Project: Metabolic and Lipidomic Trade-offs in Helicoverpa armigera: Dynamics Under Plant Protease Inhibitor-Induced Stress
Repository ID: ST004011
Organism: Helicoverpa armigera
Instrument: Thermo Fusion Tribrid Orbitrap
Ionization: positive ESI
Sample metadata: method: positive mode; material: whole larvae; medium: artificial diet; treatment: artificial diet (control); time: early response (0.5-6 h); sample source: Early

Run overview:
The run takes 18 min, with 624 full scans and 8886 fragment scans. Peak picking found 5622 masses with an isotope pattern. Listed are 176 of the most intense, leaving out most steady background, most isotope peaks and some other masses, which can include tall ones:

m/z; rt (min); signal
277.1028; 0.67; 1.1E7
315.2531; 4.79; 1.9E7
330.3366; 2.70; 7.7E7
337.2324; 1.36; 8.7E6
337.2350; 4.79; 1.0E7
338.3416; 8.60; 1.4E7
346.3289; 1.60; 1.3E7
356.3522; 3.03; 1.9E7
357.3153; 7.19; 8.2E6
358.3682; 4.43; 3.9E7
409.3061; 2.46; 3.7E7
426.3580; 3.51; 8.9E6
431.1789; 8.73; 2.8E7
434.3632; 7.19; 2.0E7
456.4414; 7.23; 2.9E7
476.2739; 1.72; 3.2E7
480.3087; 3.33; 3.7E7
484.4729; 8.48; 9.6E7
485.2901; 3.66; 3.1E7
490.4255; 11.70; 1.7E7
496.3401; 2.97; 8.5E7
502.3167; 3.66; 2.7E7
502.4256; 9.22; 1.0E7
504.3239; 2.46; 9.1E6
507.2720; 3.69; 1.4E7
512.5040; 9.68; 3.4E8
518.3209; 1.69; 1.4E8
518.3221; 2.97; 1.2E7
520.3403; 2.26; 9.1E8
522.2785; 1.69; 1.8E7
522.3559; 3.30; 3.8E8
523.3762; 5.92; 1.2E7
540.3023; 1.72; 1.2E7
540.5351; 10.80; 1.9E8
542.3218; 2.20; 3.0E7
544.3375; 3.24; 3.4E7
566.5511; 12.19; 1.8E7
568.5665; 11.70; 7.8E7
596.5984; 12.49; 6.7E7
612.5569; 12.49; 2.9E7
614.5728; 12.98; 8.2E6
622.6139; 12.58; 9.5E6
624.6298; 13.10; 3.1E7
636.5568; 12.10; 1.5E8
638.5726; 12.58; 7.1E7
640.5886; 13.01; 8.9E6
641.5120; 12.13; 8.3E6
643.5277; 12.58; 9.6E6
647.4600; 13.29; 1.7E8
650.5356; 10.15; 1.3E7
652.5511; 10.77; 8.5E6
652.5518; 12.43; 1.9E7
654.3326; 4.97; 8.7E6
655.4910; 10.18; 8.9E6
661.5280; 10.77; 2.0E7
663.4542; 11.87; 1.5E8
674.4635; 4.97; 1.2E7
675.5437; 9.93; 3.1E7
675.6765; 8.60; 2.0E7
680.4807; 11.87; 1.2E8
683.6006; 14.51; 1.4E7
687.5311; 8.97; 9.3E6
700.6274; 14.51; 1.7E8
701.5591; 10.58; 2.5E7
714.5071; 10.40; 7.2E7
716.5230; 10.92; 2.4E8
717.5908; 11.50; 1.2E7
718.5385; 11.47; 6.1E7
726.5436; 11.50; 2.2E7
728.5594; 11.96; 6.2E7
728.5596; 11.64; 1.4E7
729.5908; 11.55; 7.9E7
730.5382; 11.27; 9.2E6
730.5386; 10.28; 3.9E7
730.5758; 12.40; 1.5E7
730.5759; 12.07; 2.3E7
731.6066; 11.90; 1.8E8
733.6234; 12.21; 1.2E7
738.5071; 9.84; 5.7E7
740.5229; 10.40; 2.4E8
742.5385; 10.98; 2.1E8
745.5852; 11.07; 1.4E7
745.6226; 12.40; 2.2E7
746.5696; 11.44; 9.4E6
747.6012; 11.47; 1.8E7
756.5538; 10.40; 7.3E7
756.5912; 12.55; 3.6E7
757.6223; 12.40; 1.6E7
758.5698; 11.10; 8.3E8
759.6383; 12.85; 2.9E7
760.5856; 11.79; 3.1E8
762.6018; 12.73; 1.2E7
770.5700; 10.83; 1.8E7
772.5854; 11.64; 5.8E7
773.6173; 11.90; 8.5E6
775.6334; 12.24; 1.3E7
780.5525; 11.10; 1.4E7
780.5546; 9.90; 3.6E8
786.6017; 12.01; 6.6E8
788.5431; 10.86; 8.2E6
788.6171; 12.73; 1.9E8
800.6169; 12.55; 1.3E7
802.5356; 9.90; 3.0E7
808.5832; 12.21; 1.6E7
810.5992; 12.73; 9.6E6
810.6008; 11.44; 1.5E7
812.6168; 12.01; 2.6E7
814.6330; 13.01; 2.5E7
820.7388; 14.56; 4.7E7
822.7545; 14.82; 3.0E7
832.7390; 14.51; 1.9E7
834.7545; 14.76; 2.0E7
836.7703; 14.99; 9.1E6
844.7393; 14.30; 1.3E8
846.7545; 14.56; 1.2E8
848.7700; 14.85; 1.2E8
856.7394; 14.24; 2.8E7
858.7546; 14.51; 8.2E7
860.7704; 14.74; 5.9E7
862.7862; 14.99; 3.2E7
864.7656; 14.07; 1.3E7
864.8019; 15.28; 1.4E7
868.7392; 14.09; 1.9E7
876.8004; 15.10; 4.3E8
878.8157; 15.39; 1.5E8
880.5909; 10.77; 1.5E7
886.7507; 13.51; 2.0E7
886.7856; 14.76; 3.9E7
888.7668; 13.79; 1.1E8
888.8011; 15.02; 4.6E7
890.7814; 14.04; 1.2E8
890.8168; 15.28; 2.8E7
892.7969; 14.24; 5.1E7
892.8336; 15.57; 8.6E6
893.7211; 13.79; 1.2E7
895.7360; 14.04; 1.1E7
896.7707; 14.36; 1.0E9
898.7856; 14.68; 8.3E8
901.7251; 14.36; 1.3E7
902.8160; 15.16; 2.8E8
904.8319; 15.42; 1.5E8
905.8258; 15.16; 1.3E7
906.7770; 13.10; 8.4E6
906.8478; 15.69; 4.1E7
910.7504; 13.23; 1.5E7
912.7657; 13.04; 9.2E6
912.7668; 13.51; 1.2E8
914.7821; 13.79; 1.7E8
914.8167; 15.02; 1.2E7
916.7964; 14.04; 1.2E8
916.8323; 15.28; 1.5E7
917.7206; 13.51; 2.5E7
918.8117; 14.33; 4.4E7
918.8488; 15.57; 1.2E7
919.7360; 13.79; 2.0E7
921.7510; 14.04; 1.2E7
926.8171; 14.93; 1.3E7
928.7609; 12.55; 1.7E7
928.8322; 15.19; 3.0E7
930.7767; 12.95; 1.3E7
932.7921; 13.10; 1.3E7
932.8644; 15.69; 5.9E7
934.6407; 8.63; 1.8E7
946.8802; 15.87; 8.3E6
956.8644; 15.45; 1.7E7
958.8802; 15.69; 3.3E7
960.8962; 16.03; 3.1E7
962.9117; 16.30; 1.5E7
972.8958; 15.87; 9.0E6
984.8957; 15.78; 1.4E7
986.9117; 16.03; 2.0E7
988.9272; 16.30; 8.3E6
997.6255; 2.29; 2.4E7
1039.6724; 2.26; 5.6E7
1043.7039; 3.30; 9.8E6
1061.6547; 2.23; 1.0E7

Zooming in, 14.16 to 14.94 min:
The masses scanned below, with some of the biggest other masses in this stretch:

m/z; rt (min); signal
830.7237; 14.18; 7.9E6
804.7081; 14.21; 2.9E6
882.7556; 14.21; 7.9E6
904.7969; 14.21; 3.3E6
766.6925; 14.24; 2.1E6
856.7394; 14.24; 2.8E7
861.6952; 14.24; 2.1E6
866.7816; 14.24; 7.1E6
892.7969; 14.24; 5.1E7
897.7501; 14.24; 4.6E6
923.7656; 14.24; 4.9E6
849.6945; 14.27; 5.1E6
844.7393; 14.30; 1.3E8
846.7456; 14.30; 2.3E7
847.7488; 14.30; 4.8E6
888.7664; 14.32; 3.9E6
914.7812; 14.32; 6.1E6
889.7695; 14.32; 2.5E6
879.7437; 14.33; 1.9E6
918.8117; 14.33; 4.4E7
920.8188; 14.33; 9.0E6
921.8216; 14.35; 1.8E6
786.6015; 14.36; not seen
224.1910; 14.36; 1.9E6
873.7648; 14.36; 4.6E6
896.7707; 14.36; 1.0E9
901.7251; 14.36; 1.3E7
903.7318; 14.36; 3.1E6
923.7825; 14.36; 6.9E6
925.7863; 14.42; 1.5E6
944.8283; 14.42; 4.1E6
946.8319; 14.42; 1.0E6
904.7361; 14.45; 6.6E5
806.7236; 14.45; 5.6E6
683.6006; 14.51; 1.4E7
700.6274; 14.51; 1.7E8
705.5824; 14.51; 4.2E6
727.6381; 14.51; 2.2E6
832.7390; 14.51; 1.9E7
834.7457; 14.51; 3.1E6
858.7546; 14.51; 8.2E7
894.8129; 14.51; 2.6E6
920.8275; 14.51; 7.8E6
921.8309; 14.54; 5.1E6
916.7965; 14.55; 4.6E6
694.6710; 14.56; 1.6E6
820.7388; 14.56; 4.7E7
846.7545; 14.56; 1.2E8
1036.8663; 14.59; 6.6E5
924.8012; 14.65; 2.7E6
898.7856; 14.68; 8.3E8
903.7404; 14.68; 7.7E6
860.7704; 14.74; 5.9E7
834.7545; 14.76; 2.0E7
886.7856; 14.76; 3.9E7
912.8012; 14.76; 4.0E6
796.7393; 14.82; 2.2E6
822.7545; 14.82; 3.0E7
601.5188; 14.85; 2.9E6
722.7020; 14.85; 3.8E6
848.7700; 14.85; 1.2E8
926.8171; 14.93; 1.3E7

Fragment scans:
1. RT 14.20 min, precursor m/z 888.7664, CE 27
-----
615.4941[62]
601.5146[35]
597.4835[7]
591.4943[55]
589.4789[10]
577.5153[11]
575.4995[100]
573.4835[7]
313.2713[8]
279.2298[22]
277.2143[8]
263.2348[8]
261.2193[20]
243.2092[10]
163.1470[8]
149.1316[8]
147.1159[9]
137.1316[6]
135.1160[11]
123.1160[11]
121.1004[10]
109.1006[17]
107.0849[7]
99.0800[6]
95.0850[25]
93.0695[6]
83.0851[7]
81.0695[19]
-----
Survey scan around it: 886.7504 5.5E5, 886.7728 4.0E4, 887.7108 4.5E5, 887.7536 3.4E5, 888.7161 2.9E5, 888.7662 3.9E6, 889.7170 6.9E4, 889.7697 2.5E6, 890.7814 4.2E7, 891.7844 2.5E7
Best ion formula, uncertain: C55H102NO7+.
Peak assignments: 615.4941: C39H67O5+; 601.5146: C39H69O4+; 591.4943: C37H67O5+; 589.4789: C37H65O5+; 577.5153: C37H69O4+; 575.4995: C37H67O4+; 573.4835: C37H65O4+; 313.2713: C19H37O3+; 279.2298: C18H31O2+; 277.2143: C18H29O2+; 263.2348: C18H31O+; 261.2193: C18H29O+; 243.2092: C18H27+; 163.1470: C12H19+; 149.1316: C11H17+; 147.1159: C11H15+; 137.1316: C10H17+; 135.1160: C10H15+; 123.1160: C9H15+; 121.1004: C9H13+; 109.1006: C8H13+; 107.0849: C8H11+; 99.0800: C6H11O+; 95.0850: C7H11+; 93.0695: C7H9+; 83.0851: C6H11+; 81.0695: C6H9+

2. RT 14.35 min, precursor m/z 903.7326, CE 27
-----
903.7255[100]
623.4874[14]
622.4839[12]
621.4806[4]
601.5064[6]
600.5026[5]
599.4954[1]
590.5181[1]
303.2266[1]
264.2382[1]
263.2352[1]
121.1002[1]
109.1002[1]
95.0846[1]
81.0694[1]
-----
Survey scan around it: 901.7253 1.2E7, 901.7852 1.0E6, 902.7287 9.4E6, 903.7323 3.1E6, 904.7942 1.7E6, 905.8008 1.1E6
The ion is C57H98NaO6+. The selected precursor is its M+2 isotope peak.

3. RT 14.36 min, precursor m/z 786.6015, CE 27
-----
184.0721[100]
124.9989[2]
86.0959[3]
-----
The ion is C44H85NO8P+. Class: Glycerophospholipids.
Peak assignments: 184.0721: C5H15NO4P+

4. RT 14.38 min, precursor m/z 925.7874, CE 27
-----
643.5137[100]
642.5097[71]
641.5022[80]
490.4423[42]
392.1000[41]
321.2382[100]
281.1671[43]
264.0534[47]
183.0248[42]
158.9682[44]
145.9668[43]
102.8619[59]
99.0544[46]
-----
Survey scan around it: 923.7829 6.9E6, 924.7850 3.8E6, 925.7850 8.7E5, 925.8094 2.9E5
Best ion formula, uncertain: C57H106NaO7+. Another ion of the same compound would help confirm this.

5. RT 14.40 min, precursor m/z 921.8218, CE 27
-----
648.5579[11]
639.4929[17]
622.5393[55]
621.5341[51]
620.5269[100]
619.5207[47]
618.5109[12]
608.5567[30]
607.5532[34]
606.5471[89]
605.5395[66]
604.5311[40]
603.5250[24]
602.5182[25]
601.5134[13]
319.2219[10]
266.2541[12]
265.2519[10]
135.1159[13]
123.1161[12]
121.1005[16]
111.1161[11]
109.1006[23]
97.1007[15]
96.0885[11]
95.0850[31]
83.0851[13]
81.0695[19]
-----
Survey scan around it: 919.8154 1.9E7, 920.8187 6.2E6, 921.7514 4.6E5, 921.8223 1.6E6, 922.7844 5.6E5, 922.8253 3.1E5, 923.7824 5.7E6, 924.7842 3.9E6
The ion is C56H109N2O7+. Another ion of the same compound would help confirm this.

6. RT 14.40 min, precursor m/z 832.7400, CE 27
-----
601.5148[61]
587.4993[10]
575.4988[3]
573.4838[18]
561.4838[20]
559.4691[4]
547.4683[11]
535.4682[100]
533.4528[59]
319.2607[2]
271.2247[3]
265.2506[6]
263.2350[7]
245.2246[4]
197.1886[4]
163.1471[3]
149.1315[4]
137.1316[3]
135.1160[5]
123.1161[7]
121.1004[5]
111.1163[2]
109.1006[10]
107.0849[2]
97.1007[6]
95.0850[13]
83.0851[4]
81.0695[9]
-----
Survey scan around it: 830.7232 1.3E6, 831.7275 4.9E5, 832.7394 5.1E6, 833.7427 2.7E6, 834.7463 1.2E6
[M+NH4]+ of TG 49:3, C52H94O6 (rule-based lipid annotation).
Peak assignments: 601.5148: C39H69O4+; 587.4993: C38H67O4+; 573.4838: C37H65O4+; 561.4838: C36H65O4+; 547.4683: C35H63O4+; 535.4682: C34H63O4+; 533.4528: C34H61O4+; 265.2506: C18H33O+; 263.2350: C18H31O+; 197.1886: C13H25O+; 135.1160: C10H15+; 123.1161: C9H15+; 121.1004: C9H13+; 109.1006: C8H13+; 97.1007: C7H13+; 95.0850: C7H11+; 83.0851: C6H11+; 81.0695: C6H9+

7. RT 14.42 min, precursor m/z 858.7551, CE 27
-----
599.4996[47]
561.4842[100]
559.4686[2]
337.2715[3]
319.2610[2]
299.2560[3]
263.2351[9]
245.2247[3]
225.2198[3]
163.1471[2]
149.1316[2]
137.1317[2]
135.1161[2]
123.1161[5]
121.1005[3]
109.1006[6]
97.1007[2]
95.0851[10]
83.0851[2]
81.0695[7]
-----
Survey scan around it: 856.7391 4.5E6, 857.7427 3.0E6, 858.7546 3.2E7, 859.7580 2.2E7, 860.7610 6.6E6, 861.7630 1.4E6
Level 3: TG 51:4 | C54H96O6 | [M+NH4]+.
Peak assignments: 599.4996: C39H67O4+; 561.4842: C36H65O4+; 263.2351: C18H31O+; 123.1161: C9H15+; 109.1006: C8H13+; 95.0851: C7H11+; 81.0695: C6H9+

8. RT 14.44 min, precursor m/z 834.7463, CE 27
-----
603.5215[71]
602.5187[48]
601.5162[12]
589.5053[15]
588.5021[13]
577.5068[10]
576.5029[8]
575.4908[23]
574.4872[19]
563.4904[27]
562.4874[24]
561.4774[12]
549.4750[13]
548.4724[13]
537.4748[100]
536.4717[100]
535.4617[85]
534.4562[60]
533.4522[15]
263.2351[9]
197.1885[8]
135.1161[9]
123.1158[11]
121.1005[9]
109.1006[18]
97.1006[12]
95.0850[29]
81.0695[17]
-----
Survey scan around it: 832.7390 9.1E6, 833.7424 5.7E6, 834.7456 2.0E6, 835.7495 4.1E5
Best ion formula, uncertain: C52H98NO6+. The selected precursor is its M+2 isotope peak.

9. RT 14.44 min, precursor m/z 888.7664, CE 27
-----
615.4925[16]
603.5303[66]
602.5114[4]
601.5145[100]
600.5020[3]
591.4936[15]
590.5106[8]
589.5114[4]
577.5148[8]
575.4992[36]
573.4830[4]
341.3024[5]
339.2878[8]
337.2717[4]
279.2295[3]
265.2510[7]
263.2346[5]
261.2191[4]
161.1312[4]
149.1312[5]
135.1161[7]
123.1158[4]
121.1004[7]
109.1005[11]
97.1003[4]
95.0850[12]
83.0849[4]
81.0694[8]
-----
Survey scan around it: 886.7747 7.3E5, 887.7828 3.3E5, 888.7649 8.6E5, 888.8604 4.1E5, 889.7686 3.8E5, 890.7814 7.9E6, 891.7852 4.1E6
Best ion formula, uncertain: C55H102NO7+.
Peak assignments: 615.4925: C39H67O5+; 603.5303: C39H71O4+; 601.5145: C39H69O4+; 591.4936: C37H67O5+; 590.5106: C37H68NO4+; 577.5148: C37H69O4+; 575.4992: C37H67O4+; 341.3024: C21H41O3+; 339.2878: C21H39O3+; 337.2717: C21H37O3+; 265.2510: C18H33O+; 263.2346: C18H31O+; 261.2191: C18H29O+; 149.1312: C11H17+; 135.1161: C10H15+; 121.1004: C9H13+; 109.1005: C8H13+; 95.0850: C7H11+; 81.0694: C6H9+

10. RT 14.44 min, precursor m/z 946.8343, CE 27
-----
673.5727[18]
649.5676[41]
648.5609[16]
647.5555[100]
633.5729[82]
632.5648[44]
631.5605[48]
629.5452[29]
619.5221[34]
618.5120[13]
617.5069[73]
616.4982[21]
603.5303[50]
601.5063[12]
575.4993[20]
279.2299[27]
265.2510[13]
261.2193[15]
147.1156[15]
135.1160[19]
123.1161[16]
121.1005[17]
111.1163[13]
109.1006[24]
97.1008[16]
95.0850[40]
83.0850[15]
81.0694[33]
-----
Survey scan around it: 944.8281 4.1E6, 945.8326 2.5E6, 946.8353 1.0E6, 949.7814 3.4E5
Best ion formula, uncertain: C59H110NO7+.

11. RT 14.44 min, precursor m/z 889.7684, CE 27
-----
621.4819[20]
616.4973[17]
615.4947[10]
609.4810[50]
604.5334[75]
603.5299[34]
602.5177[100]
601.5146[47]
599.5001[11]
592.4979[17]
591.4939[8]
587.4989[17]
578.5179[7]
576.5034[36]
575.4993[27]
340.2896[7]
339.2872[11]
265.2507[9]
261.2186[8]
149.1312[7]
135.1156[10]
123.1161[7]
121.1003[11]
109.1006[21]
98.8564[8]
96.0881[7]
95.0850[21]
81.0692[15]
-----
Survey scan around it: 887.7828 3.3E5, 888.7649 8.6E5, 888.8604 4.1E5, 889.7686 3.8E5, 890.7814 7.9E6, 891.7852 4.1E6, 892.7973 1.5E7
The ion is C55H102NO7+. The selected precursor is its M+1 isotope peak.

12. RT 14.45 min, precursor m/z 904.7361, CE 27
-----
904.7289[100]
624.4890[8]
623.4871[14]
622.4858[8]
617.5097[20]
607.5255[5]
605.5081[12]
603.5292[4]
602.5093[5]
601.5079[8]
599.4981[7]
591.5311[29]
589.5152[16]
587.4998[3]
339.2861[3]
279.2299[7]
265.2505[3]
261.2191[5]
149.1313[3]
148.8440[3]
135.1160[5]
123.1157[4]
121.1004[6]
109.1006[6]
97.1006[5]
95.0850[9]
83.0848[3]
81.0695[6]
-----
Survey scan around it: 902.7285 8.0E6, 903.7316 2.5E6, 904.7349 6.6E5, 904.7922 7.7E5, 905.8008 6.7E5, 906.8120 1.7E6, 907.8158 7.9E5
Best ion formula, uncertain: C56H99NNaO6+. Another ion of the same compound would help confirm this. The spectrum may be mixed.
Peak assignments: 904.7289: precursor; 279.2299: C18H31O2+; 265.2505: C18H33O+; 261.2191: C18H29O+; 149.1313: C11H17+; 135.1160: C10H15+; 123.1157: C9H15+; 121.1004: C9H13+; 109.1006: C8H13+; 97.1006: C7H13+; 95.0850: C7H11+; 83.0848: C6H11+; 81.0695: C6H9+

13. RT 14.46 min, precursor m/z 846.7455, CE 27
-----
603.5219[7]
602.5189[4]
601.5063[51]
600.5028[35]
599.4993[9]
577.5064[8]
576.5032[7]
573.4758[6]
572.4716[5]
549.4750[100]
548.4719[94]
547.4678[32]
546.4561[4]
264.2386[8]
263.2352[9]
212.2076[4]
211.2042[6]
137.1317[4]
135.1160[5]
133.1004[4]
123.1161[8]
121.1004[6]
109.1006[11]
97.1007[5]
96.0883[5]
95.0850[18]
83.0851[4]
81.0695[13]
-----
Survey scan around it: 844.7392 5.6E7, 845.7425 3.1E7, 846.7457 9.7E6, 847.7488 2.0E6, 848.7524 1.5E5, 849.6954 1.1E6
The ion is C53H98NO6+. The selected precursor is its M+2 isotope peak.

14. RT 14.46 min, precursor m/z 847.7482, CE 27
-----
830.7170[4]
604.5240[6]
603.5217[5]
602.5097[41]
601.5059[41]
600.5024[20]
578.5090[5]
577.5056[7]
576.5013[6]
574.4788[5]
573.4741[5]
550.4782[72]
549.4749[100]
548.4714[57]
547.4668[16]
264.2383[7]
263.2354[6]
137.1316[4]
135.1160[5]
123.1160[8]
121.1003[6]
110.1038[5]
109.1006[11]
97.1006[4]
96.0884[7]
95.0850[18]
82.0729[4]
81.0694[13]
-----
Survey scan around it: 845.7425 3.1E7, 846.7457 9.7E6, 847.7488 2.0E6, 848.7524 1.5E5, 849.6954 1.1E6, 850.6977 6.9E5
The ion is C52H99N2O6+. Another ion of the same compound would help confirm this.
Peak assignments: 604.5240: C38H70NO4+; 602.5097: C38H68NO4+; 578.5090: C36H68NO4+; 574.4788: C36H64NO4+; 550.4782: C34H64NO4+; 263.2354: C18H31O+; 137.1316: C10H17+; 135.1160: C10H15+; 123.1160: C9H15+; 121.1003: C9H13+; 109.1006: C8H13+; 97.1006: C7H13+; 95.0850: C7H11+; 81.0694: C6H9+

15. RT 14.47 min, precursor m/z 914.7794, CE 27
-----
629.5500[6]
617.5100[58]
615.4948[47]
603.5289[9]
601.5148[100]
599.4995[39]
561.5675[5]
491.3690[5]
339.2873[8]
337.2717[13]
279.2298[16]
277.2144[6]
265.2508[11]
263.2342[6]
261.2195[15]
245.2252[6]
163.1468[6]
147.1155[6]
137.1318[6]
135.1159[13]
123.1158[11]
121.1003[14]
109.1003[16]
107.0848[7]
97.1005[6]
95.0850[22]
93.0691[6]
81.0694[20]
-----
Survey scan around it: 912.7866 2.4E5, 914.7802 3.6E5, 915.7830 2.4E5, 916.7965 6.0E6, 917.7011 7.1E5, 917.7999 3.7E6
Best ion formula, uncertain: C57H104NO7+.
Peak assignments: 617.5100: C39H69O5+; 615.4948: C39H67O5+; 603.5289: C39H71O4+; 601.5148: C39H69O4+; 599.4995: C39H67O4+; 491.3690: C30H51O5+; 339.2873: C21H39O3+; 337.2717: C21H37O3+; 279.2298: C18H31O2+; 277.2144: C18H29O2+; 265.2508: C18H33O+; 261.2195: C18H29O+; 245.2252: C18H29+; 163.1468: C12H19+; 147.1155: C11H15+; 137.1318: C10H17+; 135.1159: C10H15+; 123.1158: C9H15+; 121.1003: C9H13+; 109.1003: C8H13+; 107.0848: C8H11+; 97.1005: C7H13+; 95.0850: C7H11+; 93.0691: C7H9+; 81.0694: C6H9+

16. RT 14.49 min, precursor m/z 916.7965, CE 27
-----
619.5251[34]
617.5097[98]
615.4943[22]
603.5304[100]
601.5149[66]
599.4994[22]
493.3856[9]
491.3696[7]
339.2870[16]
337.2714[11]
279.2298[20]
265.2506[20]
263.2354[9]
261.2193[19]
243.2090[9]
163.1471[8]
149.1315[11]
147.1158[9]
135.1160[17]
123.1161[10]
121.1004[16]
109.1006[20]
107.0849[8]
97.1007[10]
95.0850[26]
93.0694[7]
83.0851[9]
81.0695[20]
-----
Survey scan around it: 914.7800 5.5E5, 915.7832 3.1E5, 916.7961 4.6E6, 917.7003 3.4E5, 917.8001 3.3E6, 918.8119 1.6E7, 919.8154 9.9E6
Best ion formula, uncertain: C57H106NO7+.
Peak assignments: 619.5251: C39H71O5+; 617.5097: C39H69O5+; 615.4943: C39H67O5+; 603.5304: C39H71O4+; 601.5149: C39H69O4+; 599.4994: C39H67O4+; 493.3856: C30H53O5+; 491.3696: C30H51O5+; 339.2870: C21H39O3+; 337.2714: C21H37O3+; 279.2298: C18H31O2+; 265.2506: C18H33O+; 263.2354: C18H31O+; 261.2193: C18H29O+; 243.2090: C18H27+; 163.1471: C12H19+; 149.1315: C11H17+; 147.1158: C11H15+; 135.1160: C10H15+; 123.1161: C9H15+; 121.1004: C9H13+; 109.1006: C8H13+; 107.0849: C8H11+; 97.1007: C7H13+; 95.0850: C7H11+; 93.0694: C7H9+; 83.0851: C6H11+; 81.0695: C6H9+

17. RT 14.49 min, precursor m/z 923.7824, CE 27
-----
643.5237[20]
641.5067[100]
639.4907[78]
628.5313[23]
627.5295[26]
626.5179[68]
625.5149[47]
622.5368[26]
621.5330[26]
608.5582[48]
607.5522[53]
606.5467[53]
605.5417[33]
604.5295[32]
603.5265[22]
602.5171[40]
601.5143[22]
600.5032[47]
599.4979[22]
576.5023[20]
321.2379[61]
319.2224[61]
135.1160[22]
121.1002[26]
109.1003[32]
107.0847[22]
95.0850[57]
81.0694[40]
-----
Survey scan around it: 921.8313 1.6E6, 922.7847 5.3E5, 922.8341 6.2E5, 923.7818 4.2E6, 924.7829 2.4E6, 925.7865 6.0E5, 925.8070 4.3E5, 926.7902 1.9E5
Best ion formula, uncertain: C58H103N2O6+. Another ion of the same compound would help confirm this.
Peak assignments: 643.5237: C41H71O5+; 627.5295: C41H71O4+; 625.5149: C41H69O4+; 622.5368: C38H72NO5+; 621.5330: C41H69N2O2+; 608.5582: C38H74NO4+; 607.5522: C41H71N2O+; 606.5467: C41H70N2O+•; 605.5417: C34H73N2O6+; 604.5295: C41H68N2O+•; 603.5265: C34H71N2O6+; 601.5143: C39H69O4+; 135.1160: C10H15+; 121.1002: C9H13+; 109.1003: C8H13+; 107.0847: C8H11+; 95.0850: C7H11+; 81.0694: C6H9+

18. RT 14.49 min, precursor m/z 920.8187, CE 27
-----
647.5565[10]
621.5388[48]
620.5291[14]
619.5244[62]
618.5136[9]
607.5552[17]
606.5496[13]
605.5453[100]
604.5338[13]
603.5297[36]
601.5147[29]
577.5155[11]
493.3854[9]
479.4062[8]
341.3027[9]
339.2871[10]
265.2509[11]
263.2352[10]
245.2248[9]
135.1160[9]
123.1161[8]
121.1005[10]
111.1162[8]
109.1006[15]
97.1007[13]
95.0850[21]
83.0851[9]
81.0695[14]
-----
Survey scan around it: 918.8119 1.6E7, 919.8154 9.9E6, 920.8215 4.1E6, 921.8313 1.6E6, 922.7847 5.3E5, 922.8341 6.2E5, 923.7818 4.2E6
Best ion formula, uncertain: C57H108NO7+.

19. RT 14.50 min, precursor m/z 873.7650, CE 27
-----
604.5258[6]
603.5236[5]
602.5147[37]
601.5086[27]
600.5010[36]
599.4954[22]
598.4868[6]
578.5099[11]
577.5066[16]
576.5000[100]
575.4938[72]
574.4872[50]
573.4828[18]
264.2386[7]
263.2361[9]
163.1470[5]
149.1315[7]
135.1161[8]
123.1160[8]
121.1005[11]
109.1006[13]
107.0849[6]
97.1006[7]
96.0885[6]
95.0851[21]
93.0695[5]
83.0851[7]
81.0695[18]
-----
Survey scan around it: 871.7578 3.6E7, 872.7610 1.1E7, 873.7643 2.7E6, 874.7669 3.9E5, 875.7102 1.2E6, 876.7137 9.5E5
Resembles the [M+NH4]+ spectrum of TG 50:4 (m/z 844.7389); the precursor differs by +CH3N. Ion C54H101N2O6+, neutral C54H97NO6. The scaffold is a hypothesis.
Peak assignments: 604.5258: C38H70NO4+; 578.5099: C36H68NO4+; 573.4828: C37H65O4+; 263.2361: C18H31O+; 163.1470: C12H19+; 149.1315: C11H17+; 135.1161: C10H15+; 123.1160: C9H15+; 121.1005: C9H13+; 109.1006: C8H13+; 107.0849: C8H11+; 97.1006: C7H13+; 95.0851: C7H11+; 93.0695: C7H9+

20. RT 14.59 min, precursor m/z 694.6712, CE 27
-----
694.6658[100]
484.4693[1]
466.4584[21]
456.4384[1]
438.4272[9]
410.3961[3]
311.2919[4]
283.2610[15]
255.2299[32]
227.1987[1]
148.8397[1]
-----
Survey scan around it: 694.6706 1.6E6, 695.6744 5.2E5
Best ion formula, uncertain: C44H88NO4+. Class: Fatty Acyls.
Peak assignments: 694.6658: precursor; 466.4584: C30H60NO2+; 438.4272: C28H56NO2+; 410.3961: C26H52NO2+; 311.2919: C20H39O2+; 283.2610: C18H35O2+; 255.2299: C16H31O2+

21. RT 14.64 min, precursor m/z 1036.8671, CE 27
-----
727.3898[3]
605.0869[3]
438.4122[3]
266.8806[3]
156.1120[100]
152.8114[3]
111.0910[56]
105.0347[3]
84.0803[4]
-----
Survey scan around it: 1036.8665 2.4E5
Fragments with one fitting formula: 156.1120 C7H14N3O+, 111.0910 C6H11N2+. No formula scored well. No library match.

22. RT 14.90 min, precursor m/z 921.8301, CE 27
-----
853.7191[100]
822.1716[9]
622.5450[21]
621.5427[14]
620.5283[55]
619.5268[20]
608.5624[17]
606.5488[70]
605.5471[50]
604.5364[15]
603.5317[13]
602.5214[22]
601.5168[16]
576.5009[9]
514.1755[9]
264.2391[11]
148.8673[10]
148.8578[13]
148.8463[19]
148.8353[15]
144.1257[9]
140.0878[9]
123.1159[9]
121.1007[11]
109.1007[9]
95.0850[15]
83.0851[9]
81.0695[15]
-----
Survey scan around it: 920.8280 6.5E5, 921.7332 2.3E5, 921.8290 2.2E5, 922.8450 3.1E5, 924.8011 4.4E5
The ion is C57H110NO7+. The selected precursor is its M+1 isotope peak. The spectrum may be mixed.

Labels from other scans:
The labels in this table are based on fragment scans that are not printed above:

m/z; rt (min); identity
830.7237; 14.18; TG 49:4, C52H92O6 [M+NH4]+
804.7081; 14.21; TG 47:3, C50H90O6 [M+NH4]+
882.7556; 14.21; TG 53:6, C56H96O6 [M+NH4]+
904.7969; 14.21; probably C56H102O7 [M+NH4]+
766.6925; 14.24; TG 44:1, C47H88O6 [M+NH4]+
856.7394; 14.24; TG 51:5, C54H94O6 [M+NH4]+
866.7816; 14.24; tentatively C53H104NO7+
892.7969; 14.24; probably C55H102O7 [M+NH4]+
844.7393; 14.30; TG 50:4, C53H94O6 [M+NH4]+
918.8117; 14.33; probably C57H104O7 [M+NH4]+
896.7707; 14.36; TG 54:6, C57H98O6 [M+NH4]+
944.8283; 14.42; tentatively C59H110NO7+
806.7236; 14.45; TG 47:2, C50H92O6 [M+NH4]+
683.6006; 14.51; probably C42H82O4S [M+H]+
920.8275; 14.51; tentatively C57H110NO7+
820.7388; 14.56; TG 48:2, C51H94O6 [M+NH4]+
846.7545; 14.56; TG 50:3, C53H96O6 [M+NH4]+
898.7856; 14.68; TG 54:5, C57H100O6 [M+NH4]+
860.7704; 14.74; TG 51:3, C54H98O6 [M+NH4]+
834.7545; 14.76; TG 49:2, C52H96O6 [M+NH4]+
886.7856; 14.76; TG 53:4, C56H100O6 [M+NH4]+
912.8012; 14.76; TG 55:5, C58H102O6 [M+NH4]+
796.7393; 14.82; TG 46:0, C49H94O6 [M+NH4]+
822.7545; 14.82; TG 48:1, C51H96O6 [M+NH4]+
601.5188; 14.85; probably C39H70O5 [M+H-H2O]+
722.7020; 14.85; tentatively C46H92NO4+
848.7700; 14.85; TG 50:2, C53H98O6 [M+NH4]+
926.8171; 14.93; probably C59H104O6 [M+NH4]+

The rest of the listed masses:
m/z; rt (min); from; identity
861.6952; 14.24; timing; probably [M+Na]+ of the molecule that gives 856.7394 (TG 51:5)
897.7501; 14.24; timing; probably [M+Na]+ of the molecule that gives 892.7969 (C55H102O7)
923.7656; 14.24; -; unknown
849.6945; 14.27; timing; probably [M+Na]+ of the molecule that gives 844.7393 (TG 50:4)
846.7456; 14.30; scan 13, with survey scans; probably an isotope peak of 844.7393
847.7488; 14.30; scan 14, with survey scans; probably an isotope peak of 844.7393, and not the ion that its scan alone suggests
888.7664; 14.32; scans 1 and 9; tentatively C55H102NO7+
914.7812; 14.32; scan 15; tentatively C57H104NO7+
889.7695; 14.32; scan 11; perhaps an isotope peak of C55H102NO7+
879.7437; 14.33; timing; probably [M+H]+ of the molecule that gives 896.7707 (TG 54:6)
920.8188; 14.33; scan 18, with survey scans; probably an isotope peak of 918.8117
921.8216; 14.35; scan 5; probably C56H109N2O7+
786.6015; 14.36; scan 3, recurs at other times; C44H85NO8P+ (not in the survey scan, so doubtful) (perhaps background, or a peak's tail)
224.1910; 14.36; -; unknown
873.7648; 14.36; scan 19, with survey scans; probably an isotope peak of 870.7548, and not the ion that its scan alone suggests
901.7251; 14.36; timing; probably [M+Na]+ of the molecule that gives 896.7707 (TG 54:6)
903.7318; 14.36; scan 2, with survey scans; probably an isotope peak of 901.7251
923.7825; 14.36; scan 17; tentatively C58H103N2O6+
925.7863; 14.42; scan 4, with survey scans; probably an isotope peak of 923.7825, and not the ion that its scan alone suggests
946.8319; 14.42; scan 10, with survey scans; probably an isotope peak of 944.8283
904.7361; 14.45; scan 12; tentatively C56H99NNaO6+ (the spectrum may be mixed)
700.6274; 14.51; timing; probably [M+NH4]+ of the molecule that gives 683.6006 (C42H82O4S)
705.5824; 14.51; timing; probably [M+Na]+ of the molecule that gives 683.6006 (C42H82O4S)
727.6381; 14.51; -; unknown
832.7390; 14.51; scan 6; TG 49:3, C52H94O6 [M+NH4]+
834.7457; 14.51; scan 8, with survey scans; probably an isotope peak of 832.7390
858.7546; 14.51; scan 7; TG 51:4, C54H96O6 [M+NH4]+
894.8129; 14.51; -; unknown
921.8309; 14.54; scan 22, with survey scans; probably an isotope peak of 920.8275
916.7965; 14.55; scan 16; tentatively C57H106NO7+
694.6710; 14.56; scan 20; tentatively C44H88NO4+
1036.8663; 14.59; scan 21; unknown
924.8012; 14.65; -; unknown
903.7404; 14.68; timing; probably [M+Na]+ of the molecule that gives 898.7856 (TG 54:5)

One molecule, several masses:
- At 14.24 min, 2 masses probably come from one molecule, TG 51:5 (C54H94O6): 856.7394 [M+NH4]+ and 861.6952 [M+Na]+.
- At 14.24 min, 2 masses probably come from one molecule, C55H102O7: 892.7969 [M+NH4]+ and 897.7501 [M+Na]+.
- At 14.30 min, 2 masses probably come from one molecule, TG 50:4 (C53H94O6): 844.7393 [M+NH4]+ and 849.6945 [M+Na]+.
- At 14.36 min, 3 masses probably come from one molecule, TG 54:6 (C57H98O6): 896.7707 [M+NH4]+, 879.7437 [M+H]+ and 901.7251 [M+Na]+.
- At 14.51 min, 3 masses probably come from one molecule, C42H82O4S: 683.6006 [M+H]+, 705.5824 [M+Na]+ and 700.6274 [M+NH4]+.
- At 14.68 min, 2 masses probably come from one molecule, TG 54:5 (C57H100O6): 898.7856 [M+NH4]+ and 903.7404 [M+Na]+.